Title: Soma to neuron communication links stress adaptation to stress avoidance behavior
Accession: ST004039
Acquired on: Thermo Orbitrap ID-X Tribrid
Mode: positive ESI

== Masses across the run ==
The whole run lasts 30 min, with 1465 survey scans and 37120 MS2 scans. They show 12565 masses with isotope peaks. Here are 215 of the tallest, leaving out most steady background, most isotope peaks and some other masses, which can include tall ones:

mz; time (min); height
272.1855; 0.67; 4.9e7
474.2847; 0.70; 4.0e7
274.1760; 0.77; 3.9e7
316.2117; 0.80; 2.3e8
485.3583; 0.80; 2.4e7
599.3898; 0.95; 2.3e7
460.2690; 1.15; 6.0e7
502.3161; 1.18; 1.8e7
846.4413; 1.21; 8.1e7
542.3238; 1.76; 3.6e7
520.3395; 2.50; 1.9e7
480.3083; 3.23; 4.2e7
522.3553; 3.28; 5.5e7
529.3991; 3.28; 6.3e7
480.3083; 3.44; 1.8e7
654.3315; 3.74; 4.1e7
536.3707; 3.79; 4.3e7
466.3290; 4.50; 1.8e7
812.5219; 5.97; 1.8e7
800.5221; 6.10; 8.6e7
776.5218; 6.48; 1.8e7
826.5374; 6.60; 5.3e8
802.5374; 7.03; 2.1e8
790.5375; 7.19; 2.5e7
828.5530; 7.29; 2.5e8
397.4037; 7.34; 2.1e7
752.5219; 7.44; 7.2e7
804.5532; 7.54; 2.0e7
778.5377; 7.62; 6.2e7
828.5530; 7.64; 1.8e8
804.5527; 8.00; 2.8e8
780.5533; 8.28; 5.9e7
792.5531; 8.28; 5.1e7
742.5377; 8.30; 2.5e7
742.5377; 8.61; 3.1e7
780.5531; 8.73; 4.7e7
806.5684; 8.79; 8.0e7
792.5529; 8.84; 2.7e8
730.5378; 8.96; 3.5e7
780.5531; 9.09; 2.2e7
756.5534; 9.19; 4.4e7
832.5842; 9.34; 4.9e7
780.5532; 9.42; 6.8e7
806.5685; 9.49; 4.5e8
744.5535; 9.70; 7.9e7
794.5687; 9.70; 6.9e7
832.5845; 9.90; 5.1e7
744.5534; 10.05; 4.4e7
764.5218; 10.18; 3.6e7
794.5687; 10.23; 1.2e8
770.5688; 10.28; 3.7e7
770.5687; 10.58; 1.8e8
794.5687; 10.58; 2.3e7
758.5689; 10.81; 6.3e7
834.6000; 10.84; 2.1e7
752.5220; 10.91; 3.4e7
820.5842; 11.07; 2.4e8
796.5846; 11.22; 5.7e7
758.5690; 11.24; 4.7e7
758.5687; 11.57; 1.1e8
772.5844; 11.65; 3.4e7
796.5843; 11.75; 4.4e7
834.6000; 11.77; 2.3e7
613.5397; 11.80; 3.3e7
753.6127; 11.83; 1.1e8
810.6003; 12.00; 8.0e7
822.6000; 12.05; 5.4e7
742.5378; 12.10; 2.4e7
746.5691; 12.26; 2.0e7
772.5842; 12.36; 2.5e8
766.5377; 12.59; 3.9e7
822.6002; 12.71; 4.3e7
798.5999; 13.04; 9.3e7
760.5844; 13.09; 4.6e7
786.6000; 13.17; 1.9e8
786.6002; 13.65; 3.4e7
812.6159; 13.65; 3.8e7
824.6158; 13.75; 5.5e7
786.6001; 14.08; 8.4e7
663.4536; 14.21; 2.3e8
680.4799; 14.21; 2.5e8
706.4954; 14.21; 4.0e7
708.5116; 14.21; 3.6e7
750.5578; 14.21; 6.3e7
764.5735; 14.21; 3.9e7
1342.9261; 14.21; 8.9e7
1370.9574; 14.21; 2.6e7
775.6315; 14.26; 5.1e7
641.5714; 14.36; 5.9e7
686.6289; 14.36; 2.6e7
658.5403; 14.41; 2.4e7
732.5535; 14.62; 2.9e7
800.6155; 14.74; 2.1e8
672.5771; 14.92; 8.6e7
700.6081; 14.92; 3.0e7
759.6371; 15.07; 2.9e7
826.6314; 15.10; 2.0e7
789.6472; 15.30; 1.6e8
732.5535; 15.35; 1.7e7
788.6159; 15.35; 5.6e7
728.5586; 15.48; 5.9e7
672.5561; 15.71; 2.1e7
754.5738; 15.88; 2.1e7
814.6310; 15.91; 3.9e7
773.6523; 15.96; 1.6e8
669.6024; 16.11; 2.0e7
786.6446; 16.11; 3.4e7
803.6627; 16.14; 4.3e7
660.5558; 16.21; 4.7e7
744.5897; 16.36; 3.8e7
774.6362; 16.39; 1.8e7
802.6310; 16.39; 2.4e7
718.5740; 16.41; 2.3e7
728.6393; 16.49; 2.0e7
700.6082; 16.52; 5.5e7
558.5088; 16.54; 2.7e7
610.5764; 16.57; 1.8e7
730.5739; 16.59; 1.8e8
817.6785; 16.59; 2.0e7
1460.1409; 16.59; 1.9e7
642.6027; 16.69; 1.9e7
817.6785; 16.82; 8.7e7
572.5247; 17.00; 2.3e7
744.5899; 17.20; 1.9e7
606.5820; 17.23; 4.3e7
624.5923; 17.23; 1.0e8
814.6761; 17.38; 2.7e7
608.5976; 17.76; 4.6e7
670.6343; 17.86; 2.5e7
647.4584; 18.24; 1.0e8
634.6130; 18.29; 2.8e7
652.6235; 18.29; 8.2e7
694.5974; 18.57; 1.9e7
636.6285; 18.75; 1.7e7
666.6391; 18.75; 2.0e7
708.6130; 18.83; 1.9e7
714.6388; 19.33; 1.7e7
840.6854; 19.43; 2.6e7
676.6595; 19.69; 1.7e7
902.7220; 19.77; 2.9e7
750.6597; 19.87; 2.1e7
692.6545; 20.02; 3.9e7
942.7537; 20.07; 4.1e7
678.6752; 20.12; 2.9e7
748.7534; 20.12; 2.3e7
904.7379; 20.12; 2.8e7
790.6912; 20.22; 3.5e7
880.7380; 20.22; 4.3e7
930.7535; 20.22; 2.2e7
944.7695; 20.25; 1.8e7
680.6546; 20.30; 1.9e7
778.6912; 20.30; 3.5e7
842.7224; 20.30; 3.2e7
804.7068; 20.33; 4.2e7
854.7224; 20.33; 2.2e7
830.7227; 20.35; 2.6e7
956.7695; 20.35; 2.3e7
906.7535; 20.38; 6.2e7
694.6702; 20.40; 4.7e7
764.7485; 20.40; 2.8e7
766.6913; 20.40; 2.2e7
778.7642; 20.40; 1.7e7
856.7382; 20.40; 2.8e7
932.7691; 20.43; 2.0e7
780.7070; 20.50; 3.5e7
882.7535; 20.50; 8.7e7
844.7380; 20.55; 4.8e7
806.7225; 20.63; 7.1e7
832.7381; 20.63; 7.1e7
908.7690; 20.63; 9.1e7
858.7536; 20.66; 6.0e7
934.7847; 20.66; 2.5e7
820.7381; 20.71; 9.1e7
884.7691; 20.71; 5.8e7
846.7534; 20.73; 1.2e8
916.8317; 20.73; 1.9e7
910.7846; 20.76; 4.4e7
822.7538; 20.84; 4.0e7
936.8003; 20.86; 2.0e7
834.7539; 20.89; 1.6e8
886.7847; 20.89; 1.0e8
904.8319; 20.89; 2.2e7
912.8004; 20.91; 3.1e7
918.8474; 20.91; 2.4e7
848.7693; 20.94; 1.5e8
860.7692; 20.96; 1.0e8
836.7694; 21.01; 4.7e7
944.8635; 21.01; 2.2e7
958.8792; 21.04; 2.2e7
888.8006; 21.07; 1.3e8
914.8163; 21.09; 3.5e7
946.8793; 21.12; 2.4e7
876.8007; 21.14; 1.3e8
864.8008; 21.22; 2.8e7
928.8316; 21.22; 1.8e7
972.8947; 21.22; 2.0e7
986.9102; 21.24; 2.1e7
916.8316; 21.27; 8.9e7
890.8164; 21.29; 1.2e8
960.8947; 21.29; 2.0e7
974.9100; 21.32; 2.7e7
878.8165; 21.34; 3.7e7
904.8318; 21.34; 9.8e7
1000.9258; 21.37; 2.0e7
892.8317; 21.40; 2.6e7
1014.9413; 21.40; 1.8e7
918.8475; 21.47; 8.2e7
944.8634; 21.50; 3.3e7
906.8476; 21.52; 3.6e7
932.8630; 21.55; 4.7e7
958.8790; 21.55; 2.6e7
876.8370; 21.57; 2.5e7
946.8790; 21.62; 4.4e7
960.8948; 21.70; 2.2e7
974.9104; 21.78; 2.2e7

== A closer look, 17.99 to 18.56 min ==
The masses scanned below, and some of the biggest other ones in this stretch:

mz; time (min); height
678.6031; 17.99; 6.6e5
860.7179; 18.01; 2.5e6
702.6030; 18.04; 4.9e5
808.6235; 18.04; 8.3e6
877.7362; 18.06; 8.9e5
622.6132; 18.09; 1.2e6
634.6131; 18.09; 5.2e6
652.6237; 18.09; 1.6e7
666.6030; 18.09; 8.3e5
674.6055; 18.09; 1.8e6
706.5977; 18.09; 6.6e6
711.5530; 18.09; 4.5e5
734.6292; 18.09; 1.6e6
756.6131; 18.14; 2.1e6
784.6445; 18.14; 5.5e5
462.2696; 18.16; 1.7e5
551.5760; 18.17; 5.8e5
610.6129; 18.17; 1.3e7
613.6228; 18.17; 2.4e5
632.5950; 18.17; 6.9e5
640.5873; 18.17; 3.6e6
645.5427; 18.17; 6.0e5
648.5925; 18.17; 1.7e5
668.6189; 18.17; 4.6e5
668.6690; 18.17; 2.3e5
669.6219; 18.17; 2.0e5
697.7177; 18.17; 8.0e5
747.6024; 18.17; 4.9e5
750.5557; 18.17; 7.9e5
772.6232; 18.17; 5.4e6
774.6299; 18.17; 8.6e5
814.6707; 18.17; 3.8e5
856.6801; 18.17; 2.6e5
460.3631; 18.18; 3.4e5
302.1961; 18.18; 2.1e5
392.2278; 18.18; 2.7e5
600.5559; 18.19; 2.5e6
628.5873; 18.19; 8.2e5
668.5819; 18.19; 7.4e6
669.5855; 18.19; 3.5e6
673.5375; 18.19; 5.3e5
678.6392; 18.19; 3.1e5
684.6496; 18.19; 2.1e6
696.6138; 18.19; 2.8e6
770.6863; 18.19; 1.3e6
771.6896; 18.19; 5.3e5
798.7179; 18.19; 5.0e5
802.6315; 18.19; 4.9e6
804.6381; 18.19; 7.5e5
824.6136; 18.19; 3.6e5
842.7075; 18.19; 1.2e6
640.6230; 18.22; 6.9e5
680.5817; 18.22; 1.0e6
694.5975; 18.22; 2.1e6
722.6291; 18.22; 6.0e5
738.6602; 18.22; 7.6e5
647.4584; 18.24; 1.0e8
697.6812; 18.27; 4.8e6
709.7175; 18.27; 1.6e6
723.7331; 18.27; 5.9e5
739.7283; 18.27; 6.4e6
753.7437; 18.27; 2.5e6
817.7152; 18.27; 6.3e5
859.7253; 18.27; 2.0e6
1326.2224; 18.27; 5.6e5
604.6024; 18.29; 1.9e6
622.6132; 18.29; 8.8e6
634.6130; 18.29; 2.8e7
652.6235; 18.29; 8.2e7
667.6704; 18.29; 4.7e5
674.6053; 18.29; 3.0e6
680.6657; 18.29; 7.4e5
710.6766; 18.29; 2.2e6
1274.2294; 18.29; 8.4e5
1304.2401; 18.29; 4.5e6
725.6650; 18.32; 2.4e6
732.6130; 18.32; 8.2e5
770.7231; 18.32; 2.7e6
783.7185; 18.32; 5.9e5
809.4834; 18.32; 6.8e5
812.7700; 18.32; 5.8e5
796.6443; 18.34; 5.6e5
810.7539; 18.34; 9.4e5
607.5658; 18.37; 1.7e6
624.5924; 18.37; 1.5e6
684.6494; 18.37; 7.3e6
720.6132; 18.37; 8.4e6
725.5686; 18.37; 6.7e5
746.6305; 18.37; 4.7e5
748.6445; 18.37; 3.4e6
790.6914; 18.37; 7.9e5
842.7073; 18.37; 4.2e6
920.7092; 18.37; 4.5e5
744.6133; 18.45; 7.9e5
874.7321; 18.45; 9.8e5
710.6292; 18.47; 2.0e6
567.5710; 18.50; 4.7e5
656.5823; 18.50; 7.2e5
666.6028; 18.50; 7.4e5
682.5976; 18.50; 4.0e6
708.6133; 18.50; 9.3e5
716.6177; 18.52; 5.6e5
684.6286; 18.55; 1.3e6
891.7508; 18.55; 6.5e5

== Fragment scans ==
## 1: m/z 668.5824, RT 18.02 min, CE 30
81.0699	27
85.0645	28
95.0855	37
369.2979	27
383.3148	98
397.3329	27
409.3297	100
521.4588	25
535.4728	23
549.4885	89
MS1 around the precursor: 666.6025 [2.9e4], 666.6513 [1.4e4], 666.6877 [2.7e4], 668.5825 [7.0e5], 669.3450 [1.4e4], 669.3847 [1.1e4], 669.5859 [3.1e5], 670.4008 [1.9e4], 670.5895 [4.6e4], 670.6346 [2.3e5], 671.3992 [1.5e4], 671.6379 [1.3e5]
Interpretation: The ion is C40H78NO6+. Class: Glycerolipids.
Peaks: 549.4885 = C38H63NO+• | 535.4728 = C37H61NO+• | 409.3297 = C25H45O4+ | 383.3148 = C23H43O4+ | 95.0855 = C7H11+ | 85.0645 = C5H9O+ | 81.0699 = C6H9+

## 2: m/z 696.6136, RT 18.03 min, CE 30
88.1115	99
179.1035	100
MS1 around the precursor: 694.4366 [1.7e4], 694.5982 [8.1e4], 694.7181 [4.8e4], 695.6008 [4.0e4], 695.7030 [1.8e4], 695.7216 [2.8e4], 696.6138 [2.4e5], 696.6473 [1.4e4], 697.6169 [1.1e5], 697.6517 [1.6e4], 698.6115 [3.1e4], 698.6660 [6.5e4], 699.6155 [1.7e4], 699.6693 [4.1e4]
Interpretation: Best ion formula, uncertain: C42H82NO6+. This ion alone may not settle the call. Some main peaks are unassigned, so the spectrum may be mixed.

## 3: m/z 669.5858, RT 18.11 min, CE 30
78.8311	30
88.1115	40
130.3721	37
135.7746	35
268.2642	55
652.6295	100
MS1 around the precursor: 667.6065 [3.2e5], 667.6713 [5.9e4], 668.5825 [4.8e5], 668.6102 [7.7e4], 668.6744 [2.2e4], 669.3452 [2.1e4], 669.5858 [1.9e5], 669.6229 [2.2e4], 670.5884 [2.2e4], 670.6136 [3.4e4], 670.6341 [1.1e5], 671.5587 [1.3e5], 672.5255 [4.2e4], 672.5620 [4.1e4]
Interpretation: Best ion formula, uncertain: C40H78NO6+. What was isolated is the M+1 isotope of that ion.

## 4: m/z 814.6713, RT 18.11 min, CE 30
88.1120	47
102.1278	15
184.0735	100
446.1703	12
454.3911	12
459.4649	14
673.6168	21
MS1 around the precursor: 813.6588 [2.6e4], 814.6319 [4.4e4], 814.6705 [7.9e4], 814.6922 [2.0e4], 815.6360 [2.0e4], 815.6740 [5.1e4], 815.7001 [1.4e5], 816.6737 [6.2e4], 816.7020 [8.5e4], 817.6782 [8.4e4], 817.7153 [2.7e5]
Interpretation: Fragments with one fitting formula: 102.1278 C6H16N+, 88.1120 C5H14N+.

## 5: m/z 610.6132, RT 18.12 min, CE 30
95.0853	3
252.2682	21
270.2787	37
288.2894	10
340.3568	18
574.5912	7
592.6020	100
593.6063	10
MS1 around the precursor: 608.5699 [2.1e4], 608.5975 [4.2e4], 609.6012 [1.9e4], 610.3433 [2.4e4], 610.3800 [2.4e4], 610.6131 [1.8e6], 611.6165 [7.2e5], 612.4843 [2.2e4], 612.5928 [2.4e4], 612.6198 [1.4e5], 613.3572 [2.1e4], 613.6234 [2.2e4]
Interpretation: Likely formula C39H79NO3 ([M+H]+, ion C39H80NO3+). Class: Sphingolipids.
Peaks: 592.6020 = C39H78NO2+ (loss of H2O) | 574.5912 = C39H76NO+ (loss of 2 H2O) | 340.3568 = C22H46NO+ | 288.2894 = C17H38NO2+ | 270.2787 = C17H36NO+ | 252.2682 = C17H34N+

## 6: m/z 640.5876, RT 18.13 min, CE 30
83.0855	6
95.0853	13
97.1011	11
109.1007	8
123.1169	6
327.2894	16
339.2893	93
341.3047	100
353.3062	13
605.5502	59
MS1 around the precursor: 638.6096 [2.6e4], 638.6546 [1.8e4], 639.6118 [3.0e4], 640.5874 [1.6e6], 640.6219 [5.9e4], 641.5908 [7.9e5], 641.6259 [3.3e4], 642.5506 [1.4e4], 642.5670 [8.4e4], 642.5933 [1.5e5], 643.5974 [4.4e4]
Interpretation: diacylglycerol; DG 18:0_18:1; C39H74O5; [M+NH4]+.
Peaks: 605.5502 = C39H73O4+ (loss of H2O + NH3) | 341.3047 = C21H41O3+ | 339.2893 = C21H39O3+ | 327.2894 = C20H39O3+ | 123.1169 = C9H15+ | 109.1007 = C8H13+ | 97.1011 = C7H13+ | 95.0853 = C7H11+ | 83.0855 = C6H11+

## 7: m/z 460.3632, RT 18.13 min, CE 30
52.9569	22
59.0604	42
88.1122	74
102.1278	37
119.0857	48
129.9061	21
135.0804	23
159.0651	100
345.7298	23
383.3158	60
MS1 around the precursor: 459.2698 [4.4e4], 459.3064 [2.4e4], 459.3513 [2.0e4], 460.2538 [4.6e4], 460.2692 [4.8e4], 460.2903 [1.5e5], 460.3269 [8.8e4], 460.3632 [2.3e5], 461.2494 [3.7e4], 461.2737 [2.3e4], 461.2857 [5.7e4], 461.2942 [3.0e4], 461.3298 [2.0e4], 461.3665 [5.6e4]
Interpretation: Best ion formula, uncertain: C25H50NO6+. The spectrum may be mixed.
Peaks: 383.3158 = C23H43O4+ (loss of C2H7NO2) | 159.0651 = C7H11O4+ | 135.0804 = C9H11O+ | 119.0857 = C9H11+

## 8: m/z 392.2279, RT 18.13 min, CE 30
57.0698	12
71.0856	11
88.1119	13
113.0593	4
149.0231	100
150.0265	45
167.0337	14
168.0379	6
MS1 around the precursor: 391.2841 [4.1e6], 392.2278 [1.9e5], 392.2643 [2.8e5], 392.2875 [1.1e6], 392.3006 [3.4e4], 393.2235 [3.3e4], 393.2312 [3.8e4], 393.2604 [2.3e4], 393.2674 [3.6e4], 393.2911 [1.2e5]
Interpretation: Best ion formula, uncertain: C18H34NO8+. This ion alone may not settle the call. The spectrum may be mixed.
Peaks: 167.0337 = C8H7O4+ | 149.0231 = C8H5O3+ | 88.1119 = C5H14N+ | 71.0856 = C5H11+ | 57.0698 = C4H9+

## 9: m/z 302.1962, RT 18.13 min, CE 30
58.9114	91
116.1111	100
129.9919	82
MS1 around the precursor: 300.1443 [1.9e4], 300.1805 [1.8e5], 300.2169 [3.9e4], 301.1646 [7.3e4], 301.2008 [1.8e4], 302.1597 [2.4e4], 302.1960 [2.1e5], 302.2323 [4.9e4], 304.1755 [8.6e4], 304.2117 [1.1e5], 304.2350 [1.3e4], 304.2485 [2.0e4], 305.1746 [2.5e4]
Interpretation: Best ion formula, uncertain: C15H28NO5+. This scan alone may not settle the call. Some main peaks are unassigned, so the spectrum may be mixed.

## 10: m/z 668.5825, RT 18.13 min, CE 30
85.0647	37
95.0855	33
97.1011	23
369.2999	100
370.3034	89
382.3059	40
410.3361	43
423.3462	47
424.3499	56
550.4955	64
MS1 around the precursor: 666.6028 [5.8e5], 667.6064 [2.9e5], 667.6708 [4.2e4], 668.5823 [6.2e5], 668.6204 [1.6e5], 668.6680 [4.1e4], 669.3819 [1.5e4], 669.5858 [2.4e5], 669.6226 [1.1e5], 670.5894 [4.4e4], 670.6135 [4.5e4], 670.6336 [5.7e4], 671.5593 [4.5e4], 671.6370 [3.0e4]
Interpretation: The ion is C40H78NO6+. This scan alone may not settle the call.
Peaks: 550.4955 = C38H64NO+ | 423.3462 = C26H47O4+ | 369.2999 = C22H41O4+ | 97.1011 = C7H13+ | 95.0855 = C7H11+ | 85.0647 = C5H9O+

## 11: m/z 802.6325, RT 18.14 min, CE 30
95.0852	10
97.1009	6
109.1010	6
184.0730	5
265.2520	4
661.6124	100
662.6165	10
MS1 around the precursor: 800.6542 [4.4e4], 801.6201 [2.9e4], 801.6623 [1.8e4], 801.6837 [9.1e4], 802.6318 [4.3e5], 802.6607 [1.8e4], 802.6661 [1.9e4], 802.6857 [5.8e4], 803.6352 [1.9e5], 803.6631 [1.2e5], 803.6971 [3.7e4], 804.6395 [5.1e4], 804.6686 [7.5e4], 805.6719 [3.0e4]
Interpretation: The ion is C45H89NO8P+. Class: Glycerophospholipids.
Peaks: 661.6124 = C43H81O4+ | 265.2520 = C18H33O+ | 184.0730 = C5H15NO4P+ | 109.1010 = C8H13+ | 97.1009 = C7H13+ | 95.0852 = C7H11+

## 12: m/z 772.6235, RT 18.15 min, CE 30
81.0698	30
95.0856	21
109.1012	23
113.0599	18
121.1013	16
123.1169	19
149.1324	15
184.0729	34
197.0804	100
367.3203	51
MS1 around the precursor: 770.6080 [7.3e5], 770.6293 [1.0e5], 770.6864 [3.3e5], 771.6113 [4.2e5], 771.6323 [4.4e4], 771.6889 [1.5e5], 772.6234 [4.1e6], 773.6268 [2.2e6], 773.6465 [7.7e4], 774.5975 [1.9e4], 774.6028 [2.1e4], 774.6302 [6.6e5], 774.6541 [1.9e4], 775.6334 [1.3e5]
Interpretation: Best ion formula, uncertain: C44H87NO7P+. This scan alone may not settle the call.
Peaks: 367.3203 = C23H43O3+ | 197.0804 = C10H13O4+ | 184.0729 = C5H15NO4P+ | 149.1324 = C11H17+ | 123.1169 = C9H15+ | 121.1013 = C9H13+ | 113.0599 = C6H9O2+ | 109.1012 = C8H13+ | 95.0856 = C7H11+ | 81.0698 = C6H9+

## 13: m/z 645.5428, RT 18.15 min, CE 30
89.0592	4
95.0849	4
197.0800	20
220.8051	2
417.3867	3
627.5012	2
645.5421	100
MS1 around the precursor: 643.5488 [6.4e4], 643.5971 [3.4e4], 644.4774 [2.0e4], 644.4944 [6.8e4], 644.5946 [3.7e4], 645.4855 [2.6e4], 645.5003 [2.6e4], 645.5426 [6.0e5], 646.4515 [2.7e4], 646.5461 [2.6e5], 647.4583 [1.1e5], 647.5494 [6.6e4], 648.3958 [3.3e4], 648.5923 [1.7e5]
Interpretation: Elutes with scan 6, and together they fit one molecule, C39H74O5, as [M+NH4]+ there and [M+Na]+ here. That would make the ion C39H74NaO5+.
Peaks: 645.5421 = precursor | 197.0800 = C10H13O4+ | 95.0849 = C7H11+

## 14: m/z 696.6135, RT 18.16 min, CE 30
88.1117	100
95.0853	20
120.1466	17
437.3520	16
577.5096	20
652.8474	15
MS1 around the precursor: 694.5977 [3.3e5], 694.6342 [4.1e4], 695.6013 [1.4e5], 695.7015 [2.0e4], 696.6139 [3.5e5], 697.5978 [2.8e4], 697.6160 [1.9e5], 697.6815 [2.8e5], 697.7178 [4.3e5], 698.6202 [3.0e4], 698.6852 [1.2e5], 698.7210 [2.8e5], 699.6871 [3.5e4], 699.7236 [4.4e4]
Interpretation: Fragments with one fitting formula: 95.0853 C7H11+, 88.1117 C5H14N+.

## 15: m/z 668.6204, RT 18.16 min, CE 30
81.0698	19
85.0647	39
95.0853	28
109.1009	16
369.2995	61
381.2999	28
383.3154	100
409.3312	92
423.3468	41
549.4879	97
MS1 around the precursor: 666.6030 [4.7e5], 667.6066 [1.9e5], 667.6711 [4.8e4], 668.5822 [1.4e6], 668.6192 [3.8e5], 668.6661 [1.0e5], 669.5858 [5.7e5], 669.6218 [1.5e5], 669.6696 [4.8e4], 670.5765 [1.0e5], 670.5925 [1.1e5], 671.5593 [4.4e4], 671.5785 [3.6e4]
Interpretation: Best ion formula, uncertain: C41H82NO5+. The spectrum may be mixed.
Peaks: 383.3154 = C23H43O4+ | 369.2995 = C22H41O4+ | 109.1009 = C8H13+ | 95.0853 = C7H11+ | 85.0647 = C5H9O+ | 81.0698 = C6H9+

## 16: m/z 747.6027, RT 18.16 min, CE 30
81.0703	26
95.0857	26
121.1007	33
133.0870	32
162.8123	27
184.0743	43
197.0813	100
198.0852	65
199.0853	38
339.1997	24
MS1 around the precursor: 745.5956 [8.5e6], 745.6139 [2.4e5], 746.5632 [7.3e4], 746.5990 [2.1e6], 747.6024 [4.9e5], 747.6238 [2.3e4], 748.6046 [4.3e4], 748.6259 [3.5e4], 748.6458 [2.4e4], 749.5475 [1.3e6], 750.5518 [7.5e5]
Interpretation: Fragments with one fitting formula: 121.1007 C9H13+, 95.0857 C7H11+.

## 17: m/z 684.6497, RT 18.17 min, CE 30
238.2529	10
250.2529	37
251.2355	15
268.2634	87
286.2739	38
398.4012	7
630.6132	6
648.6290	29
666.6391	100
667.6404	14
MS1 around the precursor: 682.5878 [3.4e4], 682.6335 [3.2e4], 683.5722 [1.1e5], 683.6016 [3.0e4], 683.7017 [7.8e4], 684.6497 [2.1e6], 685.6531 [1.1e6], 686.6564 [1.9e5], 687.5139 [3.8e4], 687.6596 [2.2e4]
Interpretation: Likely formula C42H85NO5 ([M+H]+, ion C42H86NO5+).
Peaks: 666.6391 = C42H84NO4+ (loss of H2O) | 648.6290 = C42H82NO3+ (loss of 2 H2O) | 286.2739 = C17H36NO2+ | 268.2634 = C17H34NO+ | 251.2355 = C17H31O+ | 250.2529 = C17H32N+ | 238.2529 = C16H32N+

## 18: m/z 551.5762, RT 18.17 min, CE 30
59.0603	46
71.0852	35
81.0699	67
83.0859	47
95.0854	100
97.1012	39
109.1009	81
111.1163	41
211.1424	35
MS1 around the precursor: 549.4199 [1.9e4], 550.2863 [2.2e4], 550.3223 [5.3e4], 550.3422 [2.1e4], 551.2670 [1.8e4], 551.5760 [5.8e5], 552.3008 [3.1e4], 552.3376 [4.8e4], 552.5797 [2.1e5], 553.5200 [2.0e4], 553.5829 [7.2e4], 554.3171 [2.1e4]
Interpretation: Best ion formula, uncertain: C37H75O2+.
Peaks: 111.1163 = C8H15+ | 109.1009 = C8H13+ | 97.1012 = C7H13+ | 95.0854 = C7H11+ | 83.0859 = C6H11+ | 81.0699 = C6H9+ | 71.0852 = C5H11+

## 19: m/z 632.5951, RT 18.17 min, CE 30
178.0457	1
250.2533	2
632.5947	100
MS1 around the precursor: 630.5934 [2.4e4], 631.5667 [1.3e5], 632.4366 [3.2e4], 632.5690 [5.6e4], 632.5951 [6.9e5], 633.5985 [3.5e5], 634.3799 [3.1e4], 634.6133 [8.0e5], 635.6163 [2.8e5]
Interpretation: Appears at about the same time as scan 5, and together they fit one molecule, C39H79NO3, as [M+H]+ there and [M+Na]+ here. Lipid Cer 39:0;O2 (C39H79NO3, [M+Na]+); chains and positions are not fixed. This ion alone may not settle the call.
Peaks: 632.5947 = precursor | 250.2533 = C17H32N+

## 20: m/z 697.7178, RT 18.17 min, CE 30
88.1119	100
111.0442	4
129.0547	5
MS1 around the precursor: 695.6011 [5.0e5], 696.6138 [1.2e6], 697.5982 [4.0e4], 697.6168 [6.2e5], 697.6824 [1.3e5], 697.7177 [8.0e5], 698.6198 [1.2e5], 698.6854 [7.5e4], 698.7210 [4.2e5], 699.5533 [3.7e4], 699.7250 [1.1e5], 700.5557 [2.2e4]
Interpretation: Candidate ion formulas, none certain: C44H93N2O3+, score 0.89. Assuming C44H93N2O3+: peaks explained: 129.0547 C6H9O3+, 111.0442 C6H7O2+, 88.1119 C5H14N+.

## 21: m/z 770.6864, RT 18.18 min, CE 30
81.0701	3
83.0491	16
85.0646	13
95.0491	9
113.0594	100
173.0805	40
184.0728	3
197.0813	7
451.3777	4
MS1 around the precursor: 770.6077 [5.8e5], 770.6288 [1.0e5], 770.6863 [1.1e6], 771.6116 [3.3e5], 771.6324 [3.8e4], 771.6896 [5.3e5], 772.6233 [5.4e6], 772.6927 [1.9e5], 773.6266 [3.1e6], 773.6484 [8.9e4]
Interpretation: Likely formula C46H88O7 ([M+NH4]+, ion C46H92NO7+).
Peaks: 197.0813 = C10H13O4+ | 173.0805 = C8H13O4+ | 113.0594 = C6H9O2+ | 95.0491 = C6H7O+ | 85.0646 = C5H9O+ | 83.0491 = C5H7O+

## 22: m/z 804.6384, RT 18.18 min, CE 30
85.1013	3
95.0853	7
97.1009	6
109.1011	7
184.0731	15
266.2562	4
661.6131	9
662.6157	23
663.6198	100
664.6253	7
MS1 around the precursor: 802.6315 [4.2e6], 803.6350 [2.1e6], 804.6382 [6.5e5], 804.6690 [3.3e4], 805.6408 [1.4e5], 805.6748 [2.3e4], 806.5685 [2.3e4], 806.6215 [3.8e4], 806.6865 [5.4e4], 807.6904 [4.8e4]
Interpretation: Losses from the precursor: C2H8NO4P to 663.6198. Fragments with one fitting formula: 109.1011 C8H13+, 97.1009 C7H13+, 95.0853 C7H11+.

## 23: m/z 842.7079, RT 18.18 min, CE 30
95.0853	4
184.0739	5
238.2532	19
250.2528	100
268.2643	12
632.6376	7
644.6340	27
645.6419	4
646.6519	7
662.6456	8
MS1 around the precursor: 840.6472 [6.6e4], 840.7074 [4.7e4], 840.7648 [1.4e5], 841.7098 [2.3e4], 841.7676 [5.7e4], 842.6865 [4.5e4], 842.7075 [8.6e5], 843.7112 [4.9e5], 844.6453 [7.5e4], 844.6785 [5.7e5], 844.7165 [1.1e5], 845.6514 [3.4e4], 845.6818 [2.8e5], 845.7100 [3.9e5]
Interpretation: Lipid HexCer 43:1;O3 (C49H95NO9, [M+H]+); chains and positions are not fixed.
Peaks: 644.6340 = C43H82NO2+ | 250.2528 = C17H32N+ | 238.2532 = C16H32N+

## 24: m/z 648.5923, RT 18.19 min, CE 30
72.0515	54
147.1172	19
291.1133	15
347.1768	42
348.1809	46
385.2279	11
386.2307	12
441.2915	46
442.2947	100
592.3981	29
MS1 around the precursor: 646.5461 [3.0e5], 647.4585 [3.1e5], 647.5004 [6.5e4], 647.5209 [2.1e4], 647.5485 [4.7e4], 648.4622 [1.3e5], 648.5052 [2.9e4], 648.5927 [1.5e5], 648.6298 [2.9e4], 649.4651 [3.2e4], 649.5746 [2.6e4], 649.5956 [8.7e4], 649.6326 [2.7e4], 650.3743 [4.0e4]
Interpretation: Best ion formula, uncertain: C41H78NO4+. This ion alone may not settle the call. The spectrum may be mixed.

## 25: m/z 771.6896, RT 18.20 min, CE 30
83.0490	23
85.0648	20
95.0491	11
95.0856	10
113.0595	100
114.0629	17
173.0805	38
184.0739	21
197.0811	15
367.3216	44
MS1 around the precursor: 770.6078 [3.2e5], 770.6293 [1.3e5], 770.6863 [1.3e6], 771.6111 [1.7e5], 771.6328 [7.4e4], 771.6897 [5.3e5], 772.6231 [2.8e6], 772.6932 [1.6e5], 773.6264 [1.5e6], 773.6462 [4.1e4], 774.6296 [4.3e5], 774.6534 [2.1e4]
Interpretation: Best ion formula, uncertain: C46H92NO7+. What was isolated is the M+1 isotope of that ion.

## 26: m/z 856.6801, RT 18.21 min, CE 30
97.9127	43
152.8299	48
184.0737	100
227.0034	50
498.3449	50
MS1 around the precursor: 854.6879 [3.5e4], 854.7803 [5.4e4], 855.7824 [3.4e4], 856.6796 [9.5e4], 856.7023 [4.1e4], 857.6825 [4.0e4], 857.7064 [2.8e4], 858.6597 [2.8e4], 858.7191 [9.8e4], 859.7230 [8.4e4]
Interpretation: Level 4: C49H95NO8P+.
Peaks: 498.3449 = C28H51O5P+• | 184.0737 = C5H15NO4P+

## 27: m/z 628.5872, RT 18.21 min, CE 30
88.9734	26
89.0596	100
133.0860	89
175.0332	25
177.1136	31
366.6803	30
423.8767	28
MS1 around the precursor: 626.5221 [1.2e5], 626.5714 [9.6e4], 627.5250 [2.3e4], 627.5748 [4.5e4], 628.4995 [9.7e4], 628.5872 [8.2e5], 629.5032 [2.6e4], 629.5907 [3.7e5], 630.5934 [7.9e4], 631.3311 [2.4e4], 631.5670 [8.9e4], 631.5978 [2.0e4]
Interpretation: Best ion formula, uncertain: C38H78NO5+.

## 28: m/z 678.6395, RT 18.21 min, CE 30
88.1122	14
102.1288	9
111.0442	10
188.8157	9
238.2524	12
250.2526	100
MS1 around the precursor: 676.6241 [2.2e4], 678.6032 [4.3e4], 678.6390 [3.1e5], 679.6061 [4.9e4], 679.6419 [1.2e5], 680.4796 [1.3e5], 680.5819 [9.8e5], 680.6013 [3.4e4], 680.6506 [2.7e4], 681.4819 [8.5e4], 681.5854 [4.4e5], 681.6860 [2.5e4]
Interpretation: Best ion formula, uncertain: C43H84NO4+.
Peaks: 250.2526 = C17H32N+ | 238.2524 = C16H32N+ | 111.0442 = C6H7O2+ | 88.1122 = C5H14N+

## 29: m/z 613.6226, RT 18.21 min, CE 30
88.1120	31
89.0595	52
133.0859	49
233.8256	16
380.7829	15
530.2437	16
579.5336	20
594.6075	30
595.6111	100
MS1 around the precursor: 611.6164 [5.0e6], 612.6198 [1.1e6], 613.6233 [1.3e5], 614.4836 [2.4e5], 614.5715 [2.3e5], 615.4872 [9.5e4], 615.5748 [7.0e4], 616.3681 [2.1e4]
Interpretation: Losses from the precursor: H2O to 595.6111. Fragments with one fitting formula: 133.0859 C6H13O3+, 89.0595 C4H9O2+, 88.1120 C5H14N+. Possible markers: 133.0859 (polyethylene glycol unit), 89.0595 (polyethylene glycol unit).

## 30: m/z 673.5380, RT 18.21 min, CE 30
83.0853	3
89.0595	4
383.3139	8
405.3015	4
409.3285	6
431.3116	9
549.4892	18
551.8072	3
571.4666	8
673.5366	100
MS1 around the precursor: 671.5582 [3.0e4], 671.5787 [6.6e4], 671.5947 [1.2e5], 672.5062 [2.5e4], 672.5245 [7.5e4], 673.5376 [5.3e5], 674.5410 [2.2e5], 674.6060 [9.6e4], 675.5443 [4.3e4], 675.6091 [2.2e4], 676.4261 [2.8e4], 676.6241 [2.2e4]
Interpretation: The ion is C40H74NaO6+.

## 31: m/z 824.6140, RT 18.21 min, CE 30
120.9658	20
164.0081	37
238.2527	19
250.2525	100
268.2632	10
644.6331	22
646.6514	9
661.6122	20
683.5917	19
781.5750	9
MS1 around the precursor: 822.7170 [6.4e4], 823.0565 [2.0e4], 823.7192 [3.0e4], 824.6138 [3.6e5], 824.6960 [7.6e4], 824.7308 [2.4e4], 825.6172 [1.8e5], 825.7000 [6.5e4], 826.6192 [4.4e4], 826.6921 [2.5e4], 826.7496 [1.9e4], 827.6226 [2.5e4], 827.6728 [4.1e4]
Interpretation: Best ion formula, uncertain: C45H88NNaO8P+.
Peaks: 683.5917 = C43H80NaO4+ | 661.6122 = C43H81O4+ | 644.6331 = C43H82NO2+ | 268.2632 = C17H34NO+ | 250.2525 = C17H32N+ | 238.2527 = C16H32N+ | 164.0081 = C2H8NNaO4P+

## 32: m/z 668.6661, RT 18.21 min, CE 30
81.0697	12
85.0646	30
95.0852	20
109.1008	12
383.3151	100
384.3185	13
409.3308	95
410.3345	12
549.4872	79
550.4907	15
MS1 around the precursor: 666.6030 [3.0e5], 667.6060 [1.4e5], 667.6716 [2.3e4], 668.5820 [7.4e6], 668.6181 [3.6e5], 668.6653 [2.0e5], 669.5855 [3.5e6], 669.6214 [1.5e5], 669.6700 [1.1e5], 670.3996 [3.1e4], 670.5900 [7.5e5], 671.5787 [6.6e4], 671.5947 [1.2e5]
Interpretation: Fragments with one fitting formula: 109.1008 C8H13+, 95.0852 C7H11+, 85.0646 C5H9O+, 81.0697 C6H9+. The spectrum may be mixed.

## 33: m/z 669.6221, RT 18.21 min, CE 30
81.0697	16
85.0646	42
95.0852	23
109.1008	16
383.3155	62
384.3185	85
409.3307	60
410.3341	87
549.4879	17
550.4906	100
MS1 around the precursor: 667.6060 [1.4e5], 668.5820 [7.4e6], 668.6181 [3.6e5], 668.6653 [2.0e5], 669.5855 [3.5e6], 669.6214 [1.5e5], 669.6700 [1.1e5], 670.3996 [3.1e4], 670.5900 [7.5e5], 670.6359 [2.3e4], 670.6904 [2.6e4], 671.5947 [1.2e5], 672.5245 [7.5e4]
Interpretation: Best ion formula, uncertain: C41H82NO5+. What was isolated is the M+1 isotope of that ion. The spectrum may be mixed.

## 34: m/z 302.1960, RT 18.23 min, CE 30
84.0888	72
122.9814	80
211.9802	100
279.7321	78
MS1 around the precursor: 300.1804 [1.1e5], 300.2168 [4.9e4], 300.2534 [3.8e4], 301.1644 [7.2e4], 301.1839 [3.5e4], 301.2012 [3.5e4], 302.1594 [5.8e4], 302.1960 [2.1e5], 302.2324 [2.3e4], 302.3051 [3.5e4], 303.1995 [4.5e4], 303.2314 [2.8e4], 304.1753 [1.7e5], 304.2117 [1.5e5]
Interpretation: Best ion formula, uncertain: C15H28NO5+. Some main peaks are unassigned, so the spectrum may be mixed.

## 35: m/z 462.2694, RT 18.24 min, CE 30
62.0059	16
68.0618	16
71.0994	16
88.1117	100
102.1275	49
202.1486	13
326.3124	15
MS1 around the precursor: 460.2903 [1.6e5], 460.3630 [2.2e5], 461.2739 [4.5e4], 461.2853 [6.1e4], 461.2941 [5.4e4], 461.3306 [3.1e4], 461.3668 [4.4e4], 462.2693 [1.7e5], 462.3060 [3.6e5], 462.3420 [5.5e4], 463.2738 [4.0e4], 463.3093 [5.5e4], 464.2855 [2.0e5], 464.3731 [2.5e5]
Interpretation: Fragments with one fitting formula: 102.1275 C6H16N+, 88.1117 C5H14N+. The spectrum may be mixed.

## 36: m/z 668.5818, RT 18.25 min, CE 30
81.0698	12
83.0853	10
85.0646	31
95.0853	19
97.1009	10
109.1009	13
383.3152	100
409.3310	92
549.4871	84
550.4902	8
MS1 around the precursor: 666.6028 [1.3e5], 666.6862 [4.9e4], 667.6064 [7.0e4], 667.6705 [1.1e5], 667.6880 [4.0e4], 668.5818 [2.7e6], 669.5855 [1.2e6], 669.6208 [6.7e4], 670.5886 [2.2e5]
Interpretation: Best ion formula, uncertain: C40H78NO6+.
Peaks: 549.4871 = C35H65O4+ | 409.3310 = C25H45O4+ | 383.3152 = C23H43O4+ | 109.1009 = C8H13+ | 97.1009 = C7H13+ | 95.0853 = C7H11+ | 85.0646 = C5H9O+ | 83.0853 = C6H11+ | 81.0698 = C6H9+

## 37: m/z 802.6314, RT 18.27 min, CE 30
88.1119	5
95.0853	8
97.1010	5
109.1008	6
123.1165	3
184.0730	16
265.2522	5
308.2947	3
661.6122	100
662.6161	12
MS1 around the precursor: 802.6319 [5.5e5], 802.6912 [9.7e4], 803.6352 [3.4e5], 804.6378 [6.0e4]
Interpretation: The ion is C45H89NO8P+. Class: Glycerophospholipids.
Peaks: 661.6122 = C43H81O4+ | 265.2522 = C18H33O+ | 184.0730 = C5H15NO4P+ | 109.1008 = C8H13+ | 97.1010 = C7H13+ | 95.0853 = C7H11+ | 88.1119 = C5H14N+

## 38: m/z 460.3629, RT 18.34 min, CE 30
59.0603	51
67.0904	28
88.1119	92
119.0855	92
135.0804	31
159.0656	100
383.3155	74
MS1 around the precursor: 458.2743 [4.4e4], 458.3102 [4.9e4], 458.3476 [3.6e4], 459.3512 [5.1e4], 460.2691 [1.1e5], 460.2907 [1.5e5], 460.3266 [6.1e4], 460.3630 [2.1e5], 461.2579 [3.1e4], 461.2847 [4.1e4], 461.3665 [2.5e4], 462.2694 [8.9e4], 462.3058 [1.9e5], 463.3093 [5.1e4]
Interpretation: The ion is C25H50NO6+.
Peaks: 383.3155 = C23H43O4+ (loss of C2H7NO2) | 159.0656 = C7H11O4+ | 135.0804 = C9H11O+ | 119.0855 = C9H11+

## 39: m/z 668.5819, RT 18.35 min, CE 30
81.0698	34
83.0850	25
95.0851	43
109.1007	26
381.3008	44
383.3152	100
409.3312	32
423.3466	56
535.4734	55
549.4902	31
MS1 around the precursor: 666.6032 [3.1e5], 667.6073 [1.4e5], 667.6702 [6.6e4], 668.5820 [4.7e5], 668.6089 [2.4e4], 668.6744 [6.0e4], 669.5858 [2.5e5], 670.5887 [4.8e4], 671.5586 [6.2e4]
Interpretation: Best ion formula, uncertain: C40H78NO6+.
Peaks: 549.4902 = C38H63NO+• | 535.4734 = C37H61NO+• | 423.3466 = C26H47O4+ | 409.3312 = C25H45O4+ | 383.3152 = C23H43O4+ | 109.1007 = C8H13+ | 95.0851 = C7H11+ | 83.0850 = C6H11+ | 81.0698 = C6H9+

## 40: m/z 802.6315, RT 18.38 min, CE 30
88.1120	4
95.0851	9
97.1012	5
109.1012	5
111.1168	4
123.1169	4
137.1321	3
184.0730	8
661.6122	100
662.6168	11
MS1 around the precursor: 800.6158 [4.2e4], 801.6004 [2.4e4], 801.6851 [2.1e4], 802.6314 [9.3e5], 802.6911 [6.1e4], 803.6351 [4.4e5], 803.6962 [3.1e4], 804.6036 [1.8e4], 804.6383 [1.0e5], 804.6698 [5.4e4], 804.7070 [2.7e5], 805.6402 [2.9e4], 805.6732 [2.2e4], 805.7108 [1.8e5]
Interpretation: The ion is C45H89NO8P+.
Peaks: 661.6122 = C43H81O4+ | 184.0730 = C5H15NO4P+ | 109.1012 = C8H13+ | 97.1012 = C7H13+ | 95.0851 = C7H11+

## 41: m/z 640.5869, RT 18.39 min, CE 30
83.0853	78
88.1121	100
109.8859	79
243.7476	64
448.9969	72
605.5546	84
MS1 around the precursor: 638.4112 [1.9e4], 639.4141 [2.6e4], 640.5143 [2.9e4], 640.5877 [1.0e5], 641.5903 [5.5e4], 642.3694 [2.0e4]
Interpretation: Best ion formula, uncertain: C39H78NO5+.

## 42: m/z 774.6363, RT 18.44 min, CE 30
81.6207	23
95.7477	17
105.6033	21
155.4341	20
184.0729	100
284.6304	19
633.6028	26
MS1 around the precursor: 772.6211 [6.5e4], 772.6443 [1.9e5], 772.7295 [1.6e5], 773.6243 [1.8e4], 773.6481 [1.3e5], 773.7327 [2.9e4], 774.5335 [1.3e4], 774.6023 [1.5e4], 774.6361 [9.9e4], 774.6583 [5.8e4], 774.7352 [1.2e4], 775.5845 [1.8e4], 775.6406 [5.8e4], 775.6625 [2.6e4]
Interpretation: A weak lead: PC O-36:1, C44H88NO7P, [M+H]+. This scan alone may not settle the call.
Peaks: 184.0729 = C5H15NO4P+

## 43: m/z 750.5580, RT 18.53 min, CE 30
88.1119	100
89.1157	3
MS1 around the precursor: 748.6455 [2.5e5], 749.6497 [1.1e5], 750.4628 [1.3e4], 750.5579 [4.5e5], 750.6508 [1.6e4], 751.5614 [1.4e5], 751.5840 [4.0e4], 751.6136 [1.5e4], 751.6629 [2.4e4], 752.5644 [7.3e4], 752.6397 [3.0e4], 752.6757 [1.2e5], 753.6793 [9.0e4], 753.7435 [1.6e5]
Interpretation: Candidate ion formulas, none certain: C40H82NO7P2+, score 0.22. Fragments with one fitting formula: 88.1119 C5H14N+.

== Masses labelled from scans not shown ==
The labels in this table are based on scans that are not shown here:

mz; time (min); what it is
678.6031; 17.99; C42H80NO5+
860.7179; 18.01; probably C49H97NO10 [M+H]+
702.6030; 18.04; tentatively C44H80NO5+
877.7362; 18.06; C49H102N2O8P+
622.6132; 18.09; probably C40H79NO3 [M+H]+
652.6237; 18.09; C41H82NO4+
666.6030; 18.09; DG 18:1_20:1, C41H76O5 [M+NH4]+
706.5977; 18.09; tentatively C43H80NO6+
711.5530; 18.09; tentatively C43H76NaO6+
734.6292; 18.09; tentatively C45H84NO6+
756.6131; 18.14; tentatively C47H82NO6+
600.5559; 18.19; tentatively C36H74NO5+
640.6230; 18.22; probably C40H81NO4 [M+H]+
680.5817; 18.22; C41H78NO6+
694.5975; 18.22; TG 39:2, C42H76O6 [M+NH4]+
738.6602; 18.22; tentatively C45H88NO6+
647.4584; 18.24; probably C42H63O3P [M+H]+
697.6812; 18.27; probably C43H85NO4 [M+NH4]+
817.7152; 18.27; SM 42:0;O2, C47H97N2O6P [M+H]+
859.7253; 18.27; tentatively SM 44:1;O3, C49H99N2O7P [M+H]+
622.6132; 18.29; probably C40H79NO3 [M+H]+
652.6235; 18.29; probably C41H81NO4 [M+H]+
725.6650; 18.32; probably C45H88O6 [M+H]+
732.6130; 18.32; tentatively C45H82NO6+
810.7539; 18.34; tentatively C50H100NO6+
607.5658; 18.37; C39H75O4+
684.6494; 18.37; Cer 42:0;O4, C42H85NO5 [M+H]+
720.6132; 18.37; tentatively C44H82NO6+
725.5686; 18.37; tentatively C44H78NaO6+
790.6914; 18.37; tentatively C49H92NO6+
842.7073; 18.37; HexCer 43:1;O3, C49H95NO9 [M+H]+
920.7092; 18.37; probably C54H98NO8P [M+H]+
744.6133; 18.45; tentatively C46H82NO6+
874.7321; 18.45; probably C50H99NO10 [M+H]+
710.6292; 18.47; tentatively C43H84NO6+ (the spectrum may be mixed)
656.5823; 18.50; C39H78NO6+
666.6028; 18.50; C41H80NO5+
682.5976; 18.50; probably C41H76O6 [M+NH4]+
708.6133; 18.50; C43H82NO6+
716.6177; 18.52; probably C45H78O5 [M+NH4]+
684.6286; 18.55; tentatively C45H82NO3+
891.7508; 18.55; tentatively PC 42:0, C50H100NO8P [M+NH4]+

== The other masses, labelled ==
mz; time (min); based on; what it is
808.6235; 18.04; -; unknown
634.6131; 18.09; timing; probably [M+H-H2O]+ of the molecule that gives 652.6237 (C41H81NO4)
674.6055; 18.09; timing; probably [M+Na]+ of the molecule that gives 652.6237 (C41H81NO4)
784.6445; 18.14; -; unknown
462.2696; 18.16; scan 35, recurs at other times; unknown (perhaps background, or a peak's tail)
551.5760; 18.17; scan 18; tentatively C37H75O2+
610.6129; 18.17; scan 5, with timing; probably [M+H]+ of the molecule that gives 632.5950 (likely Cer 39:0;O2)
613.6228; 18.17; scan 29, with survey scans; probably an isotope peak of 610.6129
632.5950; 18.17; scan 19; likely Cer 39:0;O2, C39H79NO3 [M+Na]+
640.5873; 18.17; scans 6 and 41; DG 18:0_18:1, C39H74O5 [M+NH4]+
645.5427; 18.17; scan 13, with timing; probably [M+Na]+ of the molecule that gives 640.5873 (DG 18:0_18:1)
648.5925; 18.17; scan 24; tentatively C41H78NO4+ (the spectrum may be mixed)
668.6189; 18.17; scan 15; tentatively C41H82NO5+ (the spectrum may be mixed)
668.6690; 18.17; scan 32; unknown
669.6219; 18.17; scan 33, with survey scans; probably an isotope peak of 668.6189
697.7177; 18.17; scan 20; unknown
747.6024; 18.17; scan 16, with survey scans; probably an isotope peak of 744.5920
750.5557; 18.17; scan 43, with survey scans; probably an isotope peak of 749.5474
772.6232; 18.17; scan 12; tentatively C44H87NO7P+
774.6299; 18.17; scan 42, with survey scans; probably an isotope peak of 772.6232, and not the ion that its scan alone suggests
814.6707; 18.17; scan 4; unknown
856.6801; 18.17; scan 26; C49H95NO8P+
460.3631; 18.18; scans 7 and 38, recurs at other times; tentatively C25H50NO6+ (the spectrum may be mixed) (perhaps background, or a peak's tail)
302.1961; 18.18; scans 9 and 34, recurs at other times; tentatively C15H28NO5+ (the spectrum may be mixed) (perhaps background, or a peak's tail)
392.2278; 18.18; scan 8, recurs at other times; tentatively C18H34NO8+ (the spectrum may be mixed) (perhaps background, or a peak's tail)
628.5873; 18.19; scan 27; tentatively C38H78NO5+
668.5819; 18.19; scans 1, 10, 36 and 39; C40H78NO6+
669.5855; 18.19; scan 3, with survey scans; probably an isotope peak of 668.5819
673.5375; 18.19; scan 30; probably C40H74NaO6+
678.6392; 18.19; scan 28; tentatively C43H84NO4+
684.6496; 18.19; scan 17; probably C42H85NO5 [M+H]+
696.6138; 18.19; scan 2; tentatively C42H82NO6+ (the spectrum may be mixed)
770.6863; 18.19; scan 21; probably C46H88O7 [M+NH4]+
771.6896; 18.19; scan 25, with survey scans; probably an isotope peak of 770.6863
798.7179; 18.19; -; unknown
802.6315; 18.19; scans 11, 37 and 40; C45H89NO8P+
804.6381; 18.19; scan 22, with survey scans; probably an isotope peak of 802.6315
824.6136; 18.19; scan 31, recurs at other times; tentatively C45H88NNaO8P+ (perhaps background, or a peak's tail)
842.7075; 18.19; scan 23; HexCer 43:1;O3, C49H95NO9 [M+H]+
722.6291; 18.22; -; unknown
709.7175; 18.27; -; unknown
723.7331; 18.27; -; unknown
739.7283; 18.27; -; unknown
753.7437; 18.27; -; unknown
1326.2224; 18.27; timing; probably [2M+Na]+ of the molecule that gives 652.6235 (C41H81NO4)
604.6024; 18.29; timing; probably [M+H-H2O]+ of the molecule that gives 622.6132 (C40H79NO3)
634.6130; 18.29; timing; probably [M+H-H2O]+ of the molecule that gives 652.6235 (C41H81NO4)
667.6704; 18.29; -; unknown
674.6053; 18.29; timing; probably [M+Na]+ of the molecule that gives 652.6235 (C41H81NO4)
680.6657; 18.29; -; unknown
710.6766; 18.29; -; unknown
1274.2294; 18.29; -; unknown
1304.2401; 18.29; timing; probably [2M+H]+ of the molecule that gives 652.6235 (C41H81NO4)
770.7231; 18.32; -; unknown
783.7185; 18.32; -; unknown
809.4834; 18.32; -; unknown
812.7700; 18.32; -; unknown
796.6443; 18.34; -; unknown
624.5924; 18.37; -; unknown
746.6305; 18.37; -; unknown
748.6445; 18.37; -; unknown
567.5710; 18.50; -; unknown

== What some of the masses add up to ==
- At 18.09 min, 3 masses probably come from one molecule, C41H81NO4: 652.6237 [M+H]+, 674.6055 [M+Na]+ and 634.6131 [M+H-H2O]+.
- At 18.17 min, 2 masses probably come from one molecule, DG 18:0_18:1 (C39H74O5): 640.5873 [M+NH4]+ and 645.5427 [M+Na]+.
- At 18.17 min, 2 masses probably come from one molecule, likely Cer 39:0;O2 (C39H79NO3): 632.5950 [M+Na]+ and 610.6129 [M+H]+.
- At 18.29 min, 5 masses probably come from one molecule, C41H81NO4: 652.6235 [M+H]+, 674.6053 [M+Na]+, 634.6130 [M+H-H2O]+, 1304.2401 [2M+H]+ and 1326.2224 [2M+Na]+.
- At 18.29 min, 2 masses probably come from one molecule, C40H79NO3: 622.6132 [M+H]+ and 604.6024 [M+H-H2O]+.